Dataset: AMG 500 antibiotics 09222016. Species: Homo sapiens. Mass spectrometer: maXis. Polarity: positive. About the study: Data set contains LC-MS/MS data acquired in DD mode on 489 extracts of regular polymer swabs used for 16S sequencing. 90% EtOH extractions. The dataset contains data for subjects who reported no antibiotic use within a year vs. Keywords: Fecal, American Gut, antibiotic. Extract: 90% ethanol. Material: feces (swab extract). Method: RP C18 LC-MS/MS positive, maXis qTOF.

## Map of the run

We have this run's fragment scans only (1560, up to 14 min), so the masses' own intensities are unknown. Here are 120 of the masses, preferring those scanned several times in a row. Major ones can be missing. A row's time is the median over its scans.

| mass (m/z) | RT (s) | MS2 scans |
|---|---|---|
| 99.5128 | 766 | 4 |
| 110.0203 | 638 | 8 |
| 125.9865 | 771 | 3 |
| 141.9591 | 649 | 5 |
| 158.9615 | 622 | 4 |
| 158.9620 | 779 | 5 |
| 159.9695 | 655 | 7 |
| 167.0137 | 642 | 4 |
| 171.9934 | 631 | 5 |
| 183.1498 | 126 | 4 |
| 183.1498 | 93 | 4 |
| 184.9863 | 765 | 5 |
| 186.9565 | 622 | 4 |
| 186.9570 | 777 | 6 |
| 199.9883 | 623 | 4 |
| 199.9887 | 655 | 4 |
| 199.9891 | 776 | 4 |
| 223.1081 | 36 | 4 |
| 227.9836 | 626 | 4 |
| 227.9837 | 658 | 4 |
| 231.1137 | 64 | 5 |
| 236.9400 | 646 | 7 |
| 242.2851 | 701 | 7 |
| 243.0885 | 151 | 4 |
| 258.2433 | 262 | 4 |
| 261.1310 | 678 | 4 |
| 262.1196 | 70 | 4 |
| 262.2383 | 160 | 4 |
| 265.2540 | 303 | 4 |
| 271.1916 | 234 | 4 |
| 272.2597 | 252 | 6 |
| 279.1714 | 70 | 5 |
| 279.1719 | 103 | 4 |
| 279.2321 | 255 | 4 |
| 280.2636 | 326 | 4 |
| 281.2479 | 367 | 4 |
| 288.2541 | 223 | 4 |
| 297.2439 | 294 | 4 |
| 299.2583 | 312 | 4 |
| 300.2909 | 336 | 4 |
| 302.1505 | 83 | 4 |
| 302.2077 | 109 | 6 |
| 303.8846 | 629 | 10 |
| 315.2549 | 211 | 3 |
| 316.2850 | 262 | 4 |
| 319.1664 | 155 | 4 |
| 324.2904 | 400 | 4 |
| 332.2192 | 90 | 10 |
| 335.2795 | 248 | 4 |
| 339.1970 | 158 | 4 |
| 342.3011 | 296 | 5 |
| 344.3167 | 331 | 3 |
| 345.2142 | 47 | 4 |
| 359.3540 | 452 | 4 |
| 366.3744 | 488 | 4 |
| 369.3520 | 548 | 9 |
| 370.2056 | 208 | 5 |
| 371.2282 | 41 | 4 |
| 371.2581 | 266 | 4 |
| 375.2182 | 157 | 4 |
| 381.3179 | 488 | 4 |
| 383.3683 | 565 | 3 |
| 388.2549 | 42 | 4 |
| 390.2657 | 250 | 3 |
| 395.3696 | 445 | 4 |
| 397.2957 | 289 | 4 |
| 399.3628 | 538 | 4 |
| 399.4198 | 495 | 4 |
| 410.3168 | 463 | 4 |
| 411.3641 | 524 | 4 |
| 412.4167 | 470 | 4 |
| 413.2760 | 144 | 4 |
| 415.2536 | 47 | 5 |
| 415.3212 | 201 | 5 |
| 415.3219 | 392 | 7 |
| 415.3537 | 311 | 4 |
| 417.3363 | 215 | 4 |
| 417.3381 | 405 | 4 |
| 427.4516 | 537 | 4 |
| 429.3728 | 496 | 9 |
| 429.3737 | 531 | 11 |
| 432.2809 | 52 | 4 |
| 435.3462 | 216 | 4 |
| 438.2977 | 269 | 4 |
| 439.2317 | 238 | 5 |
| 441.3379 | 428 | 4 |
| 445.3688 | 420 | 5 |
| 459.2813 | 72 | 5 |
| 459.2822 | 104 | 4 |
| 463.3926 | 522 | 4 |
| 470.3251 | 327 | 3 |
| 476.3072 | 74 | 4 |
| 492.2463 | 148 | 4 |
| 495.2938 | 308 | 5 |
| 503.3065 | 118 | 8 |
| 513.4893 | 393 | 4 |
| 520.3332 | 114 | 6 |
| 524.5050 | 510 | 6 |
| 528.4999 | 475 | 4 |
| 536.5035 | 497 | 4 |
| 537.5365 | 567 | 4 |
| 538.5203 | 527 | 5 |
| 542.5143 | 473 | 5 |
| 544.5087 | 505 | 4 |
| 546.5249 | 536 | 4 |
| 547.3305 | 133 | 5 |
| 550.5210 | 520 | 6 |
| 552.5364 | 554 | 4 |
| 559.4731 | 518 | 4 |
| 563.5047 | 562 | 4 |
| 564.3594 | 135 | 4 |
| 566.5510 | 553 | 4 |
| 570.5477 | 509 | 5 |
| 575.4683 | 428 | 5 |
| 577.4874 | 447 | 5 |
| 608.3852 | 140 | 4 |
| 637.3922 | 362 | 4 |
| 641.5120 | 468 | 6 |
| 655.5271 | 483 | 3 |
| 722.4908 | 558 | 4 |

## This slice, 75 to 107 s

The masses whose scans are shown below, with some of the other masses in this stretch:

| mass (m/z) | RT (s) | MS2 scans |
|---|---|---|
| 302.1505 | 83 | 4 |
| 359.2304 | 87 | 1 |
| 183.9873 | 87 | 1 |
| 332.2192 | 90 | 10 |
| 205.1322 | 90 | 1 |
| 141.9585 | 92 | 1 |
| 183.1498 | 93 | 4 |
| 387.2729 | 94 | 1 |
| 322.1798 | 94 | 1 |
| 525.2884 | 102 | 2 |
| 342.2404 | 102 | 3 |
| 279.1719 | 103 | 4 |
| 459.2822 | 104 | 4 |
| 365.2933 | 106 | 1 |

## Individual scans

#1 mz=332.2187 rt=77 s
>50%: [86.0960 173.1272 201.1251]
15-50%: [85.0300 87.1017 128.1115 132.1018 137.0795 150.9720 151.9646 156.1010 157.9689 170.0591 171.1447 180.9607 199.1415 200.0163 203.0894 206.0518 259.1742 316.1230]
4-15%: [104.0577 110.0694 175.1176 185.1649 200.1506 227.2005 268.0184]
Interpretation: Ion formula probably C15H30N3O5+.

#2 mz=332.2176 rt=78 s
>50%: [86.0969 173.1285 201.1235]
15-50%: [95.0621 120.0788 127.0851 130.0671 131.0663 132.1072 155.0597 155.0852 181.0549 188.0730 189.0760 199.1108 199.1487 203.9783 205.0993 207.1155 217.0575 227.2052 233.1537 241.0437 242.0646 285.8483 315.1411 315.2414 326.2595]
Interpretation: Ion formula probably C15H30N3O5+.

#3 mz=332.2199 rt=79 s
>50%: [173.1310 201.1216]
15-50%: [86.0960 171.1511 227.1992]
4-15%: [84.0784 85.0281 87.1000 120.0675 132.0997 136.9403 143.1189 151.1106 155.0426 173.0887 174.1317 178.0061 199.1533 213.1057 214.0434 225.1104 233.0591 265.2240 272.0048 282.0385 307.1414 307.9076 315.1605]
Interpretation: Ion formula probably C15H30N3O5+. This scan alone may not settle the call.

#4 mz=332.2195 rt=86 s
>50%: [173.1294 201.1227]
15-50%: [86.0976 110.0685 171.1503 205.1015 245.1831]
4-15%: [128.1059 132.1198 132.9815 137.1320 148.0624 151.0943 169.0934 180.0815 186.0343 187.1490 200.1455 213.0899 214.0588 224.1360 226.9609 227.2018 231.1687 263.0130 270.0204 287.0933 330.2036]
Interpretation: Ion formula probably C15H30N3O5+.
Assigned peaks: m/z 86.0976 C5H12N+; m/z 128.1059 C7H14NO+; m/z 137.1320 C10H17+; m/z 171.1503 C9H19N2O+; m/z 173.1294 C8H17N2O2+; m/z 180.0815 C13H10N+; m/z 187.1490 C14H19+; m/z 201.1227 C9H17N2O3+; m/z 227.2018 C14H27O2+; m/z 231.1687 C11H23N2O3+
Structure candidates for C15H29N3O5 [M+H]+, most likely first: Thr-Val-Ile, CCC(C)C(NC(=O)C(NC(=O)C(N)C(C)O)C(C)C)C(=O)O, p=19%; Ser-Leu-Leu, CC(C)CC(NC(=O)C(CC(C)C)NC(=O)C(N)CO)C(=O)O, p=16%; Ser-Ile-Ile, CCC(C)C(NC(=O)C(NC(=O)C(N)CO)C(C)CC)C(=O)O, p=13%; Thr-Val-Leu, CC(C)CC(NC(=O)C(NC(=O)C(N)C(C)O)C(C)C)C(=O)O, p=7%; Ser-Ile-Leu, CCC(C)C(NC(=O)C(N)CO)C(=O)NC(CC(C)C)C(=O)O, p=5%; other, p=40%

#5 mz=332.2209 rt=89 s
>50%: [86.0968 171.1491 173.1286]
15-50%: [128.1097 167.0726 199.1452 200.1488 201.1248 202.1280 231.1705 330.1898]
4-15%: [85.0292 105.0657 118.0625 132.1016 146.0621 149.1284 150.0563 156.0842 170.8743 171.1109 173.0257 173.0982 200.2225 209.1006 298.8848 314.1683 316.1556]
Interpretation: Ion formula probably C15H30N3O5+. This scan alone may not settle the call.
Assigned peaks: m/z 85.0292 C4H5O2+; m/z 86.0968 C5H12N+; m/z 105.0657 C3H9N2O2+; m/z 132.1016 C6H14NO2+; m/z 149.1284 C6H17N2O2+; m/z 150.0563 C8H8NO2+; m/z 171.1491 C9H19N2O+; m/z 173.1286 C8H17N2O2+; m/z 199.1452 C10H19N2O2+; m/z 201.1248 C9H17N2O3+; m/z 231.1705 C11H23N2O3+
Structure candidates for C15H29N3O5 [M+H]+, most likely first: Ser-Ile-Ile, CCC(C)C(NC(=O)C(NC(=O)C(N)CO)C(C)CC)C(=O)O, p=9%; Thr-Val-Ile, CCC(C)C(NC(=O)C(NC(=O)C(N)C(C)O)C(C)C)C(=O)O, p=7%; Ser-Leu-Leu, CC(C)CC(NC(=O)C(CC(C)C)NC(=O)C(N)CO)C(=O)O, p=6%; Ser-Ile-Leu, CCC(C)C(NC(=O)C(N)CO)C(=O)NC(CC(C)C)C(=O)O, p=6%; Ser-Leu-Ile, CCC(C)C(NC(=O)C(CC(C)C)NC(=O)C(N)CO)C(=O)O, p=3%; other, p=69%

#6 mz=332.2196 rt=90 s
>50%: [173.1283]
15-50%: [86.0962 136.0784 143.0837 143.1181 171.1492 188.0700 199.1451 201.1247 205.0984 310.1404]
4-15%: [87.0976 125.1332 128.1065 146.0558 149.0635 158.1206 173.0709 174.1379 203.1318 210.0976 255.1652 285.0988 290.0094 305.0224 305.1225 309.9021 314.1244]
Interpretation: Ion formula probably C15H30N3O5+. This scan alone may not settle the call.
Assigned peaks: m/z 86.0962 C5H12N+; m/z 125.1332 C9H17+; m/z 128.1065 C7H14NO+; m/z 143.1181 C7H15N2O+; m/z 146.0558 C4H8N3O3+; m/z 171.1492 C9H19N2O+; m/z 173.0709 C10H9N2O+; m/z 173.1283 C8H17N2O2+; m/z 199.1451 C10H19N2O2+; m/z 201.1247 C9H17N2O3+
Structure candidates for C15H29N3O5 [M+H]+, most likely first: Ser-Ile-Ile, CCC(C)C(NC(=O)C(NC(=O)C(N)CO)C(C)CC)C(=O)O, p=10%; Thr-Val-Ile, CCC(C)C(NC(=O)C(NC(=O)C(N)C(C)O)C(C)C)C(=O)O, p=8%; Ser-Leu-Leu, CC(C)CC(NC(=O)C(CC(C)C)NC(=O)C(N)CO)C(=O)O, p=7%; Ser-Ile-Leu, CCC(C)C(NC(=O)C(N)CO)C(=O)NC(CC(C)C)C(=O)O, p=7%; Ser-Leu-Ile, CCC(C)C(NC(=O)C(CC(C)C)NC(=O)C(N)CO)C(=O)O, p=4%; other, p=64%

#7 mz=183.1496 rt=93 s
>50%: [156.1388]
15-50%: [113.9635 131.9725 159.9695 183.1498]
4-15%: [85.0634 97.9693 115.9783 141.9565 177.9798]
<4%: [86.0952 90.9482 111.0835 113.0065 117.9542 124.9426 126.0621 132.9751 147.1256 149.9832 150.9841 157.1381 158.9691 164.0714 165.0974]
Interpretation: Ion C10H19N2O+, likely [M+H]+ of C10H18N2O; structure open.

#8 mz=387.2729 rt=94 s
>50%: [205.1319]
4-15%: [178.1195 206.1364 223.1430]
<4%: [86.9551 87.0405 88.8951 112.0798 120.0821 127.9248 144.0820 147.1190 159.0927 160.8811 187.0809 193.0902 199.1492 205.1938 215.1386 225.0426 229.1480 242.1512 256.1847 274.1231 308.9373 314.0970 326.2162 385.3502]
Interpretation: Comes out with scan 7, and together they fit one molecule, C10H18N2O, as [M+H]+ there and [2M+Na]+ here. The ion is then C20H36N4NaO2+.
Assigned peaks: m/z 178.1195 C9H17NNaO+; m/z 205.1319 C10H18N2NaO+

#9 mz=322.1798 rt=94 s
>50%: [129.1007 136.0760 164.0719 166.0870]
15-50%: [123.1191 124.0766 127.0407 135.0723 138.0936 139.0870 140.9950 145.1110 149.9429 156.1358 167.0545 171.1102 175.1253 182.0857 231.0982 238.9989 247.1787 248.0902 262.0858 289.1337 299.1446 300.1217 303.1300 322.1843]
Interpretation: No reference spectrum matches. No formula scored well. Fragments with one fitting formula: 124.0766 C7H10NO+.

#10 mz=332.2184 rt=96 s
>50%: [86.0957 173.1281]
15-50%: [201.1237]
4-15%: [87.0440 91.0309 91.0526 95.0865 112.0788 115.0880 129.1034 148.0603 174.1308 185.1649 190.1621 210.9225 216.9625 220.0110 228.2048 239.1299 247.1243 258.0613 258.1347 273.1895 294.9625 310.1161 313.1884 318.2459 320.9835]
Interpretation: Ion formula probably C15H30N3O5+.
Assigned peaks: m/z 86.0957 C5H12N+; m/z 87.0440 C4H7O2+; m/z 95.0865 C7H11+; m/z 129.1034 C6H13N2O+; m/z 148.0603 C5H10NO4+; m/z 173.1281 C8H17N2O2+; m/z 185.1649 C10H21N2O+; m/z 201.1237 C9H17N2O3+; m/z 239.1299 C13H19O4+; m/z 258.1347 C12H20NO5+
Structure candidates for C15H29N3O5 [M+H]+, most likely first: Ser-Ile-Ile, CCC(C)C(NC(=O)C(NC(=O)C(N)CO)C(C)CC)C(=O)O, p=14%; Thr-Val-Ile, CCC(C)C(NC(=O)C(NC(=O)C(N)C(C)O)C(C)C)C(=O)O, p=11%; Ser-Leu-Leu, CC(C)CC(NC(=O)C(CC(C)C)NC(=O)C(N)CO)C(=O)O, p=10%; Ser-Ile-Leu, CCC(C)C(NC(=O)C(N)CO)C(=O)NC(CC(C)C)C(=O)O, p=10%; Ser-Leu-Ile, CCC(C)C(NC(=O)C(CC(C)C)NC(=O)C(N)CO)C(=O)O, p=6%; other, p=49%

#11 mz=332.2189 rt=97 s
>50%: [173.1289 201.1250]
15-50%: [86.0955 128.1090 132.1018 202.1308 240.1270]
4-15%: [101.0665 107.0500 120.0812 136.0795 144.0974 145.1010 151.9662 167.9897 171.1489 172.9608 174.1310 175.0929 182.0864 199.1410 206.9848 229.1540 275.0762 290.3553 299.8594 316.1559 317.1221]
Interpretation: Ion formula probably C15H30N3O5+.
Assigned peaks: m/z 86.0955 C5H12N+; m/z 107.0500 C7H7O+; m/z 120.0812 C8H10N+; m/z 132.1018 C6H14NO2+; m/z 145.1010 C11H13+; m/z 171.1489 C9H19N2O+; m/z 173.1289 C8H17N2O2+; m/z 201.1250 C9H17N2O3+; m/z 229.1540 C11H21N2O3+
Structure candidates for C15H29N3O5 [M+H]+, most likely first: Ser-Leu-Leu, CC(C)CC(NC(=O)C(CC(C)C)NC(=O)C(N)CO)C(=O)O, p=21%; Ser-Ile-Ile, CCC(C)C(NC(=O)C(NC(=O)C(N)CO)C(C)CC)C(=O)O, p=13%; Ser-Ile-Leu, CCC(C)C(NC(=O)C(N)CO)C(=O)NC(CC(C)C)C(=O)O, p=5%; Thr-Val-Leu, CC(C)CC(NC(=O)C(NC(=O)C(N)C(C)O)C(C)C)C(=O)O, p=4%; other, p=57%

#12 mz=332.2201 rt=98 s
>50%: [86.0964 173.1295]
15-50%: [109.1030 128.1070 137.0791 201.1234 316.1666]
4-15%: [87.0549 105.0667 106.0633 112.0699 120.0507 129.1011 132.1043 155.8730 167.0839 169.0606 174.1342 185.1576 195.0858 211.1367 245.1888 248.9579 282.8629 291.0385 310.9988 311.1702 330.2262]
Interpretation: Ion formula probably C15H30N3O5+. This scan alone may not settle the call.
Assigned peaks: m/z 86.0964 C5H12N+; m/z 87.0549 C3H7N2O+; m/z 105.0667 C3H9N2O2+; m/z 128.1070 C7H14NO+; m/z 129.1011 C6H13N2O+; m/z 169.0606 C7H9N2O3+; m/z 173.1295 C8H17N2O2+; m/z 201.1234 C9H17N2O3+
Structure candidates for C15H29N3O5 [M+H]+, most likely first: Ser-Ile-Ile, CCC(C)C(NC(=O)C(NC(=O)C(N)CO)C(C)CC)C(=O)O, p=10%; Thr-Val-Ile, CCC(C)C(NC(=O)C(NC(=O)C(N)C(C)O)C(C)C)C(=O)O, p=8%; Ser-Leu-Leu, CC(C)CC(NC(=O)C(CC(C)C)NC(=O)C(N)CO)C(=O)O, p=7%; Ser-Ile-Leu, CCC(C)C(NC(=O)C(N)CO)C(=O)NC(CC(C)C)C(=O)O, p=7%; Ser-Leu-Ile, CCC(C)C(NC(=O)C(CC(C)C)NC(=O)C(N)CO)C(=O)O, p=4%; other, p=64%

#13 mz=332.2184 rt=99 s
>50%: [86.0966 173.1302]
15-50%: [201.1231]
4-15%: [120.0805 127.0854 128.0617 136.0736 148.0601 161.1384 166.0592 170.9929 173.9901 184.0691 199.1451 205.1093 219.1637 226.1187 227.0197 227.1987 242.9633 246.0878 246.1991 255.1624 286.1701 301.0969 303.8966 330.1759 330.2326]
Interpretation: Ion formula probably C15H30N3O5+.
Assigned peaks: m/z 86.0966 C5H12N+; m/z 120.0805 C8H10N+; m/z 127.0854 C6H11N2O+; m/z 148.0601 C5H10NO4+; m/z 199.1451 C10H19N2O2+; m/z 201.1231 C9H17N2O3+
Structure candidates for C15H29N3O5 [M+H]+, most likely first: Ser-Ile-Ile, CCC(C)C(NC(=O)C(NC(=O)C(N)CO)C(C)CC)C(=O)O, p=10%; Ser-Leu-Leu, CC(C)CC(NC(=O)C(CC(C)C)NC(=O)C(N)CO)C(=O)O, p=8%; Thr-Val-Leu, CC(C)CC(NC(=O)C(NC(=O)C(N)C(C)O)C(C)C)C(=O)O, p=7%; Ser-Ile-Leu, CCC(C)C(NC(=O)C(N)CO)C(=O)NC(CC(C)C)C(=O)O, p=6%; Leu-Ser-Ile, CCC(C)C(NC(=O)C(CO)NC(=O)C(N)CC(C)C)C(=O)O, p=3%; other, p=66%

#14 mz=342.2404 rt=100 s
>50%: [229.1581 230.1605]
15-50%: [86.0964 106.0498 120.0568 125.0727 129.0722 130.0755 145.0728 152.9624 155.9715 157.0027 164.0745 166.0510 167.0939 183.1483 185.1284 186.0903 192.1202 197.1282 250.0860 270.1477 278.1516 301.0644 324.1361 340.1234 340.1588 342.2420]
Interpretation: Ion formula probably C17H32N3O4+. This scan alone may not settle the call. Much of the strong signal is not assigned to this ion.

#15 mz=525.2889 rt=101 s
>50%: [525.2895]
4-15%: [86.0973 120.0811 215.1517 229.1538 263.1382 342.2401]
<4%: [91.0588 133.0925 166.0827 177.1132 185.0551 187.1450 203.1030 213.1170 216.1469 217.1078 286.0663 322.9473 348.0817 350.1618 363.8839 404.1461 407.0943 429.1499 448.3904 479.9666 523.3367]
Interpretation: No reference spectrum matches. No formula scored well. Fragments with one fitting formula: 120.0811 C8H10N+, 86.0973 C5H12N+.

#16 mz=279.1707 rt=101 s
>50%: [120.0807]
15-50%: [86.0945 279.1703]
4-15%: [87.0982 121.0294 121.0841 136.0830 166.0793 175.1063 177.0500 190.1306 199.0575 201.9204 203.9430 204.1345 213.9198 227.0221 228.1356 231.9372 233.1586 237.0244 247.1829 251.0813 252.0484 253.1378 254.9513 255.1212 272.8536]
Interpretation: Ion C15H23N2O3+, likely [M+H]+ of C15H22N2O3; structure open.
Assigned peaks: m/z 120.0807 C8H10N+; m/z 121.0294 C7H5O2+; m/z 279.1703 C15H23N2O3+ (precursor)

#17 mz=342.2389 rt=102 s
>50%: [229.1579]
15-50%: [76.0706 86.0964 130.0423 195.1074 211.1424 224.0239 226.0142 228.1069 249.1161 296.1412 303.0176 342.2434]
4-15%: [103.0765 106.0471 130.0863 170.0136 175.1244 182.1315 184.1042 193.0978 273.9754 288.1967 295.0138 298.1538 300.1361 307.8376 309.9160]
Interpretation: Ion C17H32N3O4+, likely [M+H]+ of C17H31N3O4; structure open. Much of the strong signal is not assigned to this ion.

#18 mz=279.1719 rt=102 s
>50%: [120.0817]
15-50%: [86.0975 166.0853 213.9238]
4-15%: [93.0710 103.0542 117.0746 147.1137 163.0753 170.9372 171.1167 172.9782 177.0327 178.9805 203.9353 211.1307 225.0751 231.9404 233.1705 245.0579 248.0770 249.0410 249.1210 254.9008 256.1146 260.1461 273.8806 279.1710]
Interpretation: Ion C15H23N2O3+, likely [M+H]+ of C15H22N2O3; structure open.
Assigned peaks: m/z 86.0975 C5H12N+; m/z 93.0710 C7H9+; m/z 103.0542 C8H7+; m/z 120.0817 C8H10N+; m/z 147.1137 C6H15N2O2+; m/z 163.0753 C10H11O2+; m/z 166.0853 C9H12NO2+; m/z 171.1167 C13H15+; m/z 279.1710 C15H23N2O3+ (precursor)

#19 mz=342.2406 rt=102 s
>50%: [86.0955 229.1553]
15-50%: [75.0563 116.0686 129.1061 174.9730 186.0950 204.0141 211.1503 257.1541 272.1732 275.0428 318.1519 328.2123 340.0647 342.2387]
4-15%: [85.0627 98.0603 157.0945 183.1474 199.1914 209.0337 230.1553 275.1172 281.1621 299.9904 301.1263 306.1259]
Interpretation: Ion formula probably C17H32N3O4+. This scan alone may not settle the call.

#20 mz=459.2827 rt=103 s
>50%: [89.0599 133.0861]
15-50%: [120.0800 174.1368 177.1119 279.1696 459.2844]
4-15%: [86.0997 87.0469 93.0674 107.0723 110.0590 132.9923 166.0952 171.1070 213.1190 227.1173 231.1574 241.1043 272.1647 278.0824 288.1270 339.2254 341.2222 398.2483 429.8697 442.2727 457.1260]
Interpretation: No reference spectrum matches. No formula scored well. Fragments with one fitting formula: 89.0599 C4H9O2+.

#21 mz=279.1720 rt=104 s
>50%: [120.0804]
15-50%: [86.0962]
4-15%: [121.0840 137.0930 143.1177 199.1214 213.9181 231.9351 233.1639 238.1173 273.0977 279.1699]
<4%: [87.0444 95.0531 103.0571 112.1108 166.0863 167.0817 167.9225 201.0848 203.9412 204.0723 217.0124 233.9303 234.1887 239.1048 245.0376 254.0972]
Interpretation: [M+H]+ of C15H22N2O3; a weak lead is H-Phe-Leu-OH, CC(C)CC(NC(=O)C(N)Cc1ccccc1)C(=O)O or something close to it.
Assigned peaks: m/z 86.0962 C5H12N+; m/z 120.0804 C8H10N+; m/z 137.0930 C4H13N2O3+; m/z 143.1177 C7H15N2O+; m/z 233.1639 C14H21N2O+; m/z 279.1699 C15H23N2O3+ (precursor)

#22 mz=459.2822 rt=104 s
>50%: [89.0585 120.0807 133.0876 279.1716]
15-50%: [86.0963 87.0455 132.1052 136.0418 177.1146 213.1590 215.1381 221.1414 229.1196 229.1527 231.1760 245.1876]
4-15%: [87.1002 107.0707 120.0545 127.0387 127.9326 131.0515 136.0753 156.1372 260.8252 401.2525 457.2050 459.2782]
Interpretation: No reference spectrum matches. No formula scored well. Fragments with one fitting formula: 120.0807 C8H10N+, 107.0707 C4H11O3+, 89.0585 C4H9O2+, 86.0963 C5H12N+.

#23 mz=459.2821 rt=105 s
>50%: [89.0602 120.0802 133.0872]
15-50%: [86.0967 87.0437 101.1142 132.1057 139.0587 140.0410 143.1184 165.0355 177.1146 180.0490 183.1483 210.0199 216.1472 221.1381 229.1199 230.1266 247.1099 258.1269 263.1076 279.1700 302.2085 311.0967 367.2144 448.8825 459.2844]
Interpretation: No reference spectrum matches. No formula scored well. Fragments with one fitting formula: 89.0602 C4H9O2+, 87.0437 C4H7O2+, 86.0967 C5H12N+.

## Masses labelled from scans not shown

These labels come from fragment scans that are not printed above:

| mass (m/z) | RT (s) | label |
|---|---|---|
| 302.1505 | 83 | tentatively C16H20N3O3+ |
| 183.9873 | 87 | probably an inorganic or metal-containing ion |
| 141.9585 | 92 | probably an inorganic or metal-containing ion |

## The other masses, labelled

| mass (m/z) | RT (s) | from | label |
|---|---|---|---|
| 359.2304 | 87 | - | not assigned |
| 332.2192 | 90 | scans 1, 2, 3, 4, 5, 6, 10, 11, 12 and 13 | tentatively C15H30N3O5+ |
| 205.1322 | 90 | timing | probably [M+Na]+ of the molecule that gives 183.1498 (C10H18N2O) |
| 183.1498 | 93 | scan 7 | probably C10H18N2O [M+H]+ |
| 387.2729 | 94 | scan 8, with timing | probably [2M+Na]+ of the molecule that gives 183.1498 (C10H18N2O) |
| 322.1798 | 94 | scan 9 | not assigned |
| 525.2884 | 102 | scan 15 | not assigned |
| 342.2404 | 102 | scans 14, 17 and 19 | probably C17H31N3O4 [M+H]+ (the spectrum may be mixed) |
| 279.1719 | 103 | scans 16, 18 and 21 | tentatively H-Phe-Leu-OH or an isomer, C15H22N2O3 [M+H]+ |
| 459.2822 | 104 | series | likely a PEG-type polymer or detergent, one of a series 44.026 Da apart in neutral mass |
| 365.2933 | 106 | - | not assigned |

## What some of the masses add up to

- At 93 s, 3 masses probably come from one molecule, C10H18N2O: 183.1498 [M+H]+, 205.1322 [M+Na]+ and 387.2729 [2M+Na]+.